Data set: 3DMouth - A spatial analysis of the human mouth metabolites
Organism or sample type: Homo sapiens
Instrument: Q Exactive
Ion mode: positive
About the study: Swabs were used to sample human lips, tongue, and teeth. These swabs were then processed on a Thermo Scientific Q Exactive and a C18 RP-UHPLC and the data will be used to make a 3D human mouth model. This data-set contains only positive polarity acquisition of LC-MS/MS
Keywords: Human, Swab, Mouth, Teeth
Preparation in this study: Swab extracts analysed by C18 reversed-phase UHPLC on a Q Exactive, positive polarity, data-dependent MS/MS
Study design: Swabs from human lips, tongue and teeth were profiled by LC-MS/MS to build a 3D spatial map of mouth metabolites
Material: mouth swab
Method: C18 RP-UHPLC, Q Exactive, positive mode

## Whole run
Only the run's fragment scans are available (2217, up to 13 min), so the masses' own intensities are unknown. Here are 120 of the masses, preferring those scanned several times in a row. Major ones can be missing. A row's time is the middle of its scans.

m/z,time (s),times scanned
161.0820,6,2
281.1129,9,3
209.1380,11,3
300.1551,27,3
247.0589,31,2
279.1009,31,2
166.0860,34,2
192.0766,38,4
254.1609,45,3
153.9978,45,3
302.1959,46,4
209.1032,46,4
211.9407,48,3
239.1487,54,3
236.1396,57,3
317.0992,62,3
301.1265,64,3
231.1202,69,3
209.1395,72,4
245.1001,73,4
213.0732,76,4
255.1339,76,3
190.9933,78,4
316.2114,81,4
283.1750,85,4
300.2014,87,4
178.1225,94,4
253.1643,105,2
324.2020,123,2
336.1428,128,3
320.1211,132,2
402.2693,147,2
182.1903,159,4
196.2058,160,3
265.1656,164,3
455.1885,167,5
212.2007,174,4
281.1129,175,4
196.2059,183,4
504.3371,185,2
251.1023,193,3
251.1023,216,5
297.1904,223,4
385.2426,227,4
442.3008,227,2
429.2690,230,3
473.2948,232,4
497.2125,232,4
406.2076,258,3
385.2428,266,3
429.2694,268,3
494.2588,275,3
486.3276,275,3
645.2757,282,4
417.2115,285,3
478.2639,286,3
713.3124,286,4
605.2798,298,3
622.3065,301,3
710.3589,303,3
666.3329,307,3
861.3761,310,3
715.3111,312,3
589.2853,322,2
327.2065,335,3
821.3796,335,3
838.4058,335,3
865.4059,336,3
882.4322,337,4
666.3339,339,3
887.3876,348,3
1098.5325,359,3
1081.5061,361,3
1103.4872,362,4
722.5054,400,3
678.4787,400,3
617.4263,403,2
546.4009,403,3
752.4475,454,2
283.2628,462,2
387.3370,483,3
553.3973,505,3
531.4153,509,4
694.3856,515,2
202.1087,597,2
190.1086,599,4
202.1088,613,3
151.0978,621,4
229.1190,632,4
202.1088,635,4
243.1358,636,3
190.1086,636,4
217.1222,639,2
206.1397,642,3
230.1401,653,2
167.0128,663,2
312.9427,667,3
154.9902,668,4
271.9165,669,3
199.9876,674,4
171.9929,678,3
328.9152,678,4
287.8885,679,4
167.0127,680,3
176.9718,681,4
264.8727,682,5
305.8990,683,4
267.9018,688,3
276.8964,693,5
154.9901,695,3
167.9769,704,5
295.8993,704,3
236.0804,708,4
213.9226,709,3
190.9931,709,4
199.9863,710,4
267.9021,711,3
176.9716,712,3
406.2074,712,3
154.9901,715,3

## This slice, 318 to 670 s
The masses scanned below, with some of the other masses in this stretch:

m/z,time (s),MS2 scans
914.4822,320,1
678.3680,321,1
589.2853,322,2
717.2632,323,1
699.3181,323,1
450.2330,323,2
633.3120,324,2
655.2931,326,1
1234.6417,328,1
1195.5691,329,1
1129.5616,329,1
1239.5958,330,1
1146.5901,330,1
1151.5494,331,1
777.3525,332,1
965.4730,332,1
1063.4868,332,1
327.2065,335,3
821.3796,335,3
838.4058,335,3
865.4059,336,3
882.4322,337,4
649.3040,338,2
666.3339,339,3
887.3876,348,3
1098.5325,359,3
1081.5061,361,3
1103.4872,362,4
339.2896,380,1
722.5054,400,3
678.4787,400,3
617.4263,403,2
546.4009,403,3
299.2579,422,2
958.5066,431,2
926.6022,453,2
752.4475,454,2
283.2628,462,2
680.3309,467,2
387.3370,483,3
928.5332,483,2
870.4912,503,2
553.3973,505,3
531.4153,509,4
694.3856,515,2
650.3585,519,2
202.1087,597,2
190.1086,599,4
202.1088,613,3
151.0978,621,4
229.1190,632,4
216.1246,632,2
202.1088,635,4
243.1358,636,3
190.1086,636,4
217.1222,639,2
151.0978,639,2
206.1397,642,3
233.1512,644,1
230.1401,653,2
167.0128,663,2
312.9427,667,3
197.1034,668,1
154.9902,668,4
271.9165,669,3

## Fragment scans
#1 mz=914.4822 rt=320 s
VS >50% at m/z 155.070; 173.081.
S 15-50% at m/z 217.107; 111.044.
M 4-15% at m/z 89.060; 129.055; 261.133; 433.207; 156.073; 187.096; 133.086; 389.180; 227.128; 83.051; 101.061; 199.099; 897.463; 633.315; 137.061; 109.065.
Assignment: By mass alone: 101.061 C5H9O2+, 89.060 C4H9O2+, 83.051 C5H7O+. No confident formula. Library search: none.

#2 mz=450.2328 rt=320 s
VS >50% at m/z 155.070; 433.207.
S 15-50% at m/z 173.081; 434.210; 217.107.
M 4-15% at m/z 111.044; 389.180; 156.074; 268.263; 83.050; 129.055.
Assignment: [M+NH4]+ of C20H32O10, probably 1,4,7,14,17,20-hexaoxacyclohexacosane-8,13,21,26-tetrone, O=C1CCCCC(=O)OCCOCCOC(=O)CCCCC(=O)OCCOCCO1. Likely class: Carboxylic acids and derivatives.
Structure candidates for C20H32O10 [M+NH4]+, most likely first: 1,4,7,14,17,20-hexaoxacyclohexacosane-8,13,21,26-tetrone, O=C1CCCCC(=O)OCCOCCOC(=O)CCCCC(=O)OCCOCCO1: 0.74 | something else: 0.26
Fragment ions: 433.207: C20H33O10+ (NH3 lost) | 389.180: C18H29O9+ (C2H7NO lost) | 217.107: C10H17O5+ | 173.081: C8H13O4+ | 129.055: C6H9O3+ | 111.044: C6H7O2+ | 83.050: C5H7O+

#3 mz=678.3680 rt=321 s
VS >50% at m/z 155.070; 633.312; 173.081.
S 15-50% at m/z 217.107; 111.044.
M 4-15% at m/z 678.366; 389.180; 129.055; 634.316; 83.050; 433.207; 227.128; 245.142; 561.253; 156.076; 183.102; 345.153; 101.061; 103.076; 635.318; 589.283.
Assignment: Mass differences fit C2H7N to 633.312. Ranked ion formulas (unconfirmed): C32H56NO14+, score 0.22. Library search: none.

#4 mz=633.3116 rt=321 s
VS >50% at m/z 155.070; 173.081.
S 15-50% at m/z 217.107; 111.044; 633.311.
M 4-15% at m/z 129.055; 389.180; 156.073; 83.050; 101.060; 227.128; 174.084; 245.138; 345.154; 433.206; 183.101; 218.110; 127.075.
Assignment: Tentative composition C30H49O14+.
Fragment ions: 633.311: C30H49O14+ precursor | 433.206: C20H33O10+ | 389.180: C18H29O9+ | 345.154: C16H25O8+ | 245.138: C12H21O5+ | 227.128: C12H19O4+ | 217.107: C10H17O5+ | 183.101: C10H15O3+ | 173.081: C8H13O4+ | 129.055: C6H9O3+ | 127.075: C7H11O2+ | 111.044: C6H7O2+ | 101.060: C5H9O2+ | 83.050: C5H7O+

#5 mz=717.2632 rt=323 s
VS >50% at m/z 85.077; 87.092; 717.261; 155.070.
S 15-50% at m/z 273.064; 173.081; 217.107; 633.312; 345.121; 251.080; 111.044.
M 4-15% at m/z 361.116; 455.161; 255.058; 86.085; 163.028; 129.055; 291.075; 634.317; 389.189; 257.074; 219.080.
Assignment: By mass alone: 87.092 C4H11N2+, 85.077 C4H9N2+. No confident formula. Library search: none.

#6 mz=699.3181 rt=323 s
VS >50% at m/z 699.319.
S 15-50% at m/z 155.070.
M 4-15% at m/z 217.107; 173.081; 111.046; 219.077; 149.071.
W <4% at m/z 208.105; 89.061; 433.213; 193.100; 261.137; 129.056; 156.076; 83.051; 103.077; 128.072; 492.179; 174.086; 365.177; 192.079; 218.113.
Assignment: By mass alone: 111.046 C6H7O2+, 89.061 C4H9O2+. No confident formula. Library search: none.

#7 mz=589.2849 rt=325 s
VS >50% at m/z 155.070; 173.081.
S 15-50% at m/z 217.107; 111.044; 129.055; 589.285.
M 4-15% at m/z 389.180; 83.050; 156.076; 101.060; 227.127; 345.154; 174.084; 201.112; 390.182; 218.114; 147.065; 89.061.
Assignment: Tentative composition C28H45O13+.
Fragment ions: 589.285: C28H45O13+ precursor | 389.180: C18H29O9+ | 345.154: C16H25O8+ | 227.127: C12H19O4+ | 217.107: C10H17O5+ | 201.112: C10H17O4+ | 173.081: C8H13O4+ | 147.065: C6H11O4+ | 129.055: C6H9O3+ | 111.044: C6H7O2+ | 101.060: C5H9O2+ | 89.061: C4H9O2+ | 83.050: C5H7O+

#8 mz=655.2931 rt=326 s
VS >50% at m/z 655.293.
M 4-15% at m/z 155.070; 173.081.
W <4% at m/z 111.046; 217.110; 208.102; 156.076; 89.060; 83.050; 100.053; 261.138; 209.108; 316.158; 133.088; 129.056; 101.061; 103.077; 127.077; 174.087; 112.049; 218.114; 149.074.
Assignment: Ion C30H48NaO14+, likely [M+Na]+ of C30H48O14; structure open. This ion alone may not settle the call.
Fragment ions: 655.293: C30H48NaO14+ precursor | 129.056: C6H9O3+ | 127.077: C7H11O2+ | 111.046: C6H7O2+ | 103.077: C5H11O2+ | 101.061: C5H9O2+ | 89.060: C4H9O2+ | 83.050: C5H7O+

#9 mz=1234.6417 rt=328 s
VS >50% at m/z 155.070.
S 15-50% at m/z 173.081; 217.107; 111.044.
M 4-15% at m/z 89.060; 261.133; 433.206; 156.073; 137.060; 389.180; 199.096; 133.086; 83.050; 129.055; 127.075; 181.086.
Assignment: Tentative composition C56H100NO28+. This ion alone may not settle the call.
Fragment ions: 389.180: C18H29O9+ | 261.133: C12H21O6+ | 217.107: C10H17O5+ | 199.096: C10H15O4+ | 181.086: C10H13O3+ | 173.081: C8H13O4+ | 137.060: C8H9O2+ | 129.055: C6H9O3+ | 127.075: C7H11O2+ | 111.044: C6H7O2+ | 89.060: C4H9O2+ | 83.050: C5H7O+

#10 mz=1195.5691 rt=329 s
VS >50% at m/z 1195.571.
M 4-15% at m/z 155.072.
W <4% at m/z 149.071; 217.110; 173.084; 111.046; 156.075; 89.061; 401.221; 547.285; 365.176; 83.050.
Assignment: By mass alone: 111.046 C6H7O2+, 89.061 C4H9O2+. No confident formula. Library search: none.

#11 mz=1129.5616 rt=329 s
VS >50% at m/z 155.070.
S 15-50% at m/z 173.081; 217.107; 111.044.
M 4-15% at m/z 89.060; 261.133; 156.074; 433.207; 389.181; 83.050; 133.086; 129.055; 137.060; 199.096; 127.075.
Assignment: Ion C52H89O26+, likely [2M+H]+ of C26H44O13; structure open. Likely class: Carboxylic acids and derivatives. This ion alone may not settle the call.
Fragment ions: 389.181: C18H29O9+ | 261.133: C12H21O6+ | 217.107: C10H17O5+ | 199.096: C10H15O4+ | 173.081: C8H13O4+ | 137.060: C8H9O2+ | 129.055: C6H9O3+ | 127.075: C7H11O2+ | 111.044: C6H7O2+ | 89.060: C4H9O2+ | 83.050: C5H7O+

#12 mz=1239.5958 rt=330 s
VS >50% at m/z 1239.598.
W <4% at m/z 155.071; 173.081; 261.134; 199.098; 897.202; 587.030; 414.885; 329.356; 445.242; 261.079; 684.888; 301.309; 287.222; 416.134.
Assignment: Tentative composition C56H96NaO28+. This ion alone may not settle the call.
Fragment ions: 1239.598: C56H96NaO28+ precursor | 301.309: C19H41O2+ | 287.222: C16H31O4+ | 261.079: C14H13O5+ | 199.098: C10H15O4+ | 173.081: C8H13O4+

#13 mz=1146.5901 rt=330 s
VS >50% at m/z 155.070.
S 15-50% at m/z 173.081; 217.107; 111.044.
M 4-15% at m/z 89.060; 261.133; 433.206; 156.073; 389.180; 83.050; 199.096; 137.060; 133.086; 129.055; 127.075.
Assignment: Appears at about the same time as scan 11, and together they fit one molecule, C26H44O13, as [2M+H]+ there and [2M+NH4]+ here. That would make the ion C52H92NO26+.
Fragment ions: 389.180: C18H29O9+ | 261.133: C12H21O6+ | 217.107: C10H17O5+ | 199.096: C10H15O4+ | 173.081: C8H13O4+ | 137.060: C8H9O2+ | 129.055: C6H9O3+ | 127.075: C7H11O2+ | 111.044: C6H7O2+ | 89.060: C4H9O2+ | 83.050: C5H7O+

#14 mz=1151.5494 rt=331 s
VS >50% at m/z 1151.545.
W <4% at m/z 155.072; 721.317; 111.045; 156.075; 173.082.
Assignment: Appears at about the same time as scan 11, and together they fit one molecule, C26H44O13, as [2M+H]+ there and [2M+Na]+ here. So this ion is probably C52H88NaO26+.
Fragment ions: 1151.545: C52H88NaO26+ precursor | 173.082: C8H13O4+ | 111.045: C6H7O2+

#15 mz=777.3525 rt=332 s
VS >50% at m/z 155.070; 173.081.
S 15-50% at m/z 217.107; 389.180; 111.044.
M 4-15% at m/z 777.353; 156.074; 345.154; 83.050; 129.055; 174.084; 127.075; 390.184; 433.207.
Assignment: Ion C36H57O18+, likely [2M+H]+ of C18H28O9; structure open. This ion alone may not settle the call.
Fragment ions: 777.353: C36H57O18+ precursor | 433.207: C20H33O10+ | 389.180: C18H29O9+ | 345.154: C16H25O8+ | 217.107: C10H17O5+ | 173.081: C8H13O4+ | 129.055: C6H9O3+ | 127.075: C7H11O2+ | 111.044: C6H7O2+ | 83.050: C5H7O+

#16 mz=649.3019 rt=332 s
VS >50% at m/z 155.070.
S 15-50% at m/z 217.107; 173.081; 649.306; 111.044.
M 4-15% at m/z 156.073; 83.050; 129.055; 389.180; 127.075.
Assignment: Tentative composition C30H49O15+.
Structure candidates for C30H48O15 [M+H]+, most likely first: O=C1CCCCC(=O)OCCOCCOC(=O)CCCCC(=O)OCCOCCOC(=O)CCCCC(=O)OCCOCCO1 (in silico): 0.22 | something else: 0.78
Fragment ions: 649.306: C30H49O15+ precursor | 389.180: C18H29O9+ | 217.107: C10H17O5+ | 173.081: C8H13O4+ | 129.055: C6H9O3+ | 127.075: C7H11O2+ | 111.044: C6H7O2+ | 83.050: C5H7O+

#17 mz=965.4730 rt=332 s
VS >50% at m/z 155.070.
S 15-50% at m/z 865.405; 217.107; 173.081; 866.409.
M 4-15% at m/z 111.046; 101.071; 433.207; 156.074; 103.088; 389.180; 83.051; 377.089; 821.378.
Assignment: By mass alone: 111.046 C6H7O2+, 103.088 C4H11N2O+, 101.071 C4H9N2O+, 83.051 C5H7O+. No confident formula. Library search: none.

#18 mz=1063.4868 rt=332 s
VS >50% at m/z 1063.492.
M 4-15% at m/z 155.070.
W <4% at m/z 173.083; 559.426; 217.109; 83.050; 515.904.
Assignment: Tentative composition C48H80NaO24+. This ion alone may not settle the call.
Fragment ions: 1063.492: C48H80NaO24+ precursor | 217.109: C10H17O5+ | 173.083: C8H13O4+ | 83.050: C5H7O+

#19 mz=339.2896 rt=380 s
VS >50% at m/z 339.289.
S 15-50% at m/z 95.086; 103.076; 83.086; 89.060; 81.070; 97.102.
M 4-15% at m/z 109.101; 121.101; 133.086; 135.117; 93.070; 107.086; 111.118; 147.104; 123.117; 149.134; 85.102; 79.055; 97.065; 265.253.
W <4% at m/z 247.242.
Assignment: A weak lead: MG 18:1, C21H40O4, [M+H-H2O]+.
Fragment ions: 339.289: C21H39O3+ precursor | 265.253: C18H33O+ (C3H6O2 lost) | 247.242: C18H31+ (C3H8O3 lost) | 149.134: C11H17+ | 147.104: C7H15O3+ | 135.117: C10H15+ | 123.117: C9H15+ | 121.101: C9H13+ | 111.118: C8H15+ | 109.101: C8H13+ | 107.086: C8H11+ | 103.076: C5H11O2+ | 97.102: C7H13+ | 97.065: C6H9O+ | 95.086: C7H11+ | 93.070: C7H9+ | 85.102: C6H13+ | 83.086: C6H11+ | 81.070: C6H9+ | 79.055: C6H7+

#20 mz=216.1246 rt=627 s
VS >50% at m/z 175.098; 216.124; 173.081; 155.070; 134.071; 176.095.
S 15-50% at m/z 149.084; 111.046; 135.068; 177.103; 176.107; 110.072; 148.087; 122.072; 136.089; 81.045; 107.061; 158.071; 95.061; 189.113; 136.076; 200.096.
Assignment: Ion formula C11H14N5+; adduct and structure open. This ion alone may not settle the call.
Fragment ions: 216.124: C11H14N5+ precursor | 189.113: C10H13N4+ (HCN lost) | 176.095: C8H10N5+ (C3H4 lost) | 175.098: C9H11N4+ (C2H3N lost) | 173.081: C9H9N4+ (C2H5N lost) | 158.071: C9H8N3+ (C2H6N2 lost) | 149.084: C7H9N4+ (C4H5N lost) | 148.087: C8H10N3+ (C3H4N2 lost) | 136.089: C7H10N3+ (C4H4N2 lost) | 135.068: C6H7N4+ (C5H7N lost) | 134.071: C7H8N3+ (C4H6N2 lost) | 122.072: C6H8N3+ (C5H6N2 lost) | 110.072: C5H8N3+ | 107.061: C6H7N2+ | 95.061: C5H7N2+ | 81.045: C4H5N2+

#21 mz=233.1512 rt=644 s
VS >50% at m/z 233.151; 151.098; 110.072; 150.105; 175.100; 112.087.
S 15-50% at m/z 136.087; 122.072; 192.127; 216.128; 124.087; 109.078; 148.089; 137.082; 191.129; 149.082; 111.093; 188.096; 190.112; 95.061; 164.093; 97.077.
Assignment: Ion formula C11H17N6+; adduct and structure open. This ion alone may not settle the call.
Fragment ions: 233.151: C11H17N6+ precursor | 191.129: C10H15N4+ (CH2N2 lost) | 164.093: C7H10N5+ (C4H7N lost) | 151.098: C7H11N4+ (C4H6N2 lost) | 150.105: C8H12N3+ (C3H5N3 lost) | 149.082: C7H9N4+ (C4H8N2 lost) | 148.089: C8H10N3+ (C3H7N3 lost) | 137.082: C6H9N4+ (C5H8N2 lost) | 136.087: C7H10N3+ (C4H7N3 lost) | 124.087: C6H10N3+ | 122.072: C6H8N3+ | 112.087: C5H10N3+ | 111.093: C6H11N2+ | 110.072: C5H8N3+ | 109.078: C6H9N2+ | 97.077: C5H9N2+ | 95.061: C5H7N2+

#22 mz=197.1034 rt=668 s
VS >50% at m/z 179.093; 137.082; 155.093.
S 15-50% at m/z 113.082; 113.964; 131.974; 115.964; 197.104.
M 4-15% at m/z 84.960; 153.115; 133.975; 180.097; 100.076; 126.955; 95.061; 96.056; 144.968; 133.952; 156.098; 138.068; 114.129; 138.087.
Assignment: Ion C8H13N4O2+, likely [M+H]+ of C8H12N4O2; structure open.
Fragment ions: 197.104: C8H13N4O2+ precursor | 179.093: C8H11N4O+ (H2O lost) | 155.093: C6H11N4O+ (C2H2O lost) | 153.115: C7H13N4+ (CO2 lost) | 138.068: C6H8N3O+ (C2H5NO lost) | 137.082: C6H9N4+ (C2H4O2 lost) | 113.082: C4H9N4+ (C4H4O2 lost) | 100.076: C5H10NO+ (C3H3N3O lost) | 96.056: C4H6N3+ | 95.061: C5H7N2+

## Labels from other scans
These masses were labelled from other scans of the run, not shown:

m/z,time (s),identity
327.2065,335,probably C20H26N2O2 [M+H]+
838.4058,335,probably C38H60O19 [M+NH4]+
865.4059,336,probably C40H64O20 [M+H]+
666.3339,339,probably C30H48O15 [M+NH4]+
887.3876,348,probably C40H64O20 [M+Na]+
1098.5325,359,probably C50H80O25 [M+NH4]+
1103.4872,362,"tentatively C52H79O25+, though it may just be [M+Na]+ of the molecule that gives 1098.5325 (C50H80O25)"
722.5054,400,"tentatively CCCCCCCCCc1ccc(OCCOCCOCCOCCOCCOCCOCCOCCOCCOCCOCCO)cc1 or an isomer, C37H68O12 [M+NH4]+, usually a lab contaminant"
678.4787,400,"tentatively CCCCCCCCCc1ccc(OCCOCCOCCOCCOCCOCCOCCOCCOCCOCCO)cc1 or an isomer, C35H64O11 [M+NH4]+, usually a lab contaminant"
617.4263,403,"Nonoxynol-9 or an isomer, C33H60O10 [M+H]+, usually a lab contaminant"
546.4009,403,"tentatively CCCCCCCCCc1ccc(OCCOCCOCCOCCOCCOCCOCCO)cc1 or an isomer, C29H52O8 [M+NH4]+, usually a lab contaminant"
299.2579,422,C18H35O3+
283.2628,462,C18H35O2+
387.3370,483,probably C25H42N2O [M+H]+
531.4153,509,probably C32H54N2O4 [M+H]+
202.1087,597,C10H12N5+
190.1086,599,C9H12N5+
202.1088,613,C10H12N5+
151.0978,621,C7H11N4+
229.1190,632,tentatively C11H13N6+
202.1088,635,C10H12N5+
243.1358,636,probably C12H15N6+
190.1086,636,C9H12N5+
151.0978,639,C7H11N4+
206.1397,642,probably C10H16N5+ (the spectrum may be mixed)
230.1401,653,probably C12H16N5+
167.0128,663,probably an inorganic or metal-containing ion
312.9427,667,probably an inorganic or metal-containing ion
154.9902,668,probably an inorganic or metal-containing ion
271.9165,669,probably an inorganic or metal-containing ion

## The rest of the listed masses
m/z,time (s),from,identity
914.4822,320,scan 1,not assigned
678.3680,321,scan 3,not assigned
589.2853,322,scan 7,tentatively C28H45O13+
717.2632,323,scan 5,not assigned
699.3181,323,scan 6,not assigned
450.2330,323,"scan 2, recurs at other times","likely 1,4,7,14,17,20-hexaoxacyclohexacosane-8,13,21,26-tetrone, C20H32O10 [M+NH4]+, usually a lab contaminant (perhaps background, or a peak's tail)"
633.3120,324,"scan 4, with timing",probably [M+H]+ of the molecule that gives 655.2931 (C30H48O14)
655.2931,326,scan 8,probably C30H48O14 [M+Na]+
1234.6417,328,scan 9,"tentatively C56H100NO28+, in a PEG-type series, so probably a contaminant"
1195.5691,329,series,"probably an ethoxylated polymer, one of a series 44.026 Da apart in neutral mass"
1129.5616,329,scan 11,probably C26H44O13 [2M+H]+
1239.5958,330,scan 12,"tentatively C56H96NaO28+, in a PEG-type series, so probably a contaminant"
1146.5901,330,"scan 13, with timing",probably [2M+NH4]+ of the molecule that gives 1129.5616 (C26H44O13)
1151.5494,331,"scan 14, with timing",probably [2M+Na]+ of the molecule that gives 1129.5616 (C26H44O13)
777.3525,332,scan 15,probably C18H28O9 [2M+H]+
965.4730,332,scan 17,not assigned
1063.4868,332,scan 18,"tentatively C48H80NaO24+, in a PEG-type series, so probably a contaminant"
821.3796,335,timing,probably [M+H]+ of the molecule that gives 838.4058 (C38H60O19)
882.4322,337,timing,probably [M+NH4]+ of the molecule that gives 865.4059 (C40H64O20)
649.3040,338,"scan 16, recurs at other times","tentatively C30H49O15+ (perhaps background, or a peak's tail)"
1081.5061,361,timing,probably [M+H]+ of the molecule that gives 1098.5325 (C50H80O25)
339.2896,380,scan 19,"tentatively MG 18:1, C21H40O4 [M+H-H2O]+"
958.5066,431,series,"probably an ethoxylated polymer, one of a series 44.026 Da apart in neutral mass"
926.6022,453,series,"probably an ethoxylated polymer, one of a series 44.026 Da apart in neutral mass"
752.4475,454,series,"probably an ethoxylated polymer, one of a series 44.026 Da apart in neutral mass"
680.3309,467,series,"probably an ethoxylated polymer, one of a series 44.026 Da apart in neutral mass"
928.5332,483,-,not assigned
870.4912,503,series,"probably an ethoxylated polymer, one of a series 44.026 Da apart in neutral mass"
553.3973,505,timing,probably [M+Na]+ of the molecule that gives 531.4153 (C32H54N2O4)
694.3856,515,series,"probably an ethoxylated polymer, one of a series 44.026 Da apart in neutral mass"
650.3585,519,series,"probably an ethoxylated polymer, one of a series 44.026 Da apart in neutral mass"
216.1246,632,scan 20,probably C11H14N5+
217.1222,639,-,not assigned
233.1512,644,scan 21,probably C11H17N6+
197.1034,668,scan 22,probably C8H12N4O2 [M+H]+

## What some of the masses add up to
- At 326 s, 2 masses probably come from one molecule, C30H48O14: 655.2931 [M+Na]+ and 633.3120 [M+H]+.
- At 329 s, 3 masses probably come from one molecule, C26H44O13: 1129.5616 [2M+H]+, 1151.5494 [2M+Na]+ and 1146.5901 [2M+NH4]+.
- At 335 s, 2 masses probably come from one molecule, C38H60O19: 838.4058 [M+NH4]+ and 821.3796 [M+H]+.
- At 336 s, 2 masses probably come from one molecule, C40H64O20: 865.4059 [M+H]+ and 882.4322 [M+NH4]+.
- At 359 s, 2 masses probably come from one molecule, C50H80O25: 1098.5325 [M+NH4]+ and 1081.5061 [M+H]+.
- At 509 s, 2 masses probably come from one molecule, C32H54N2O4: 531.4153 [M+H]+ and 553.3973 [M+Na]+.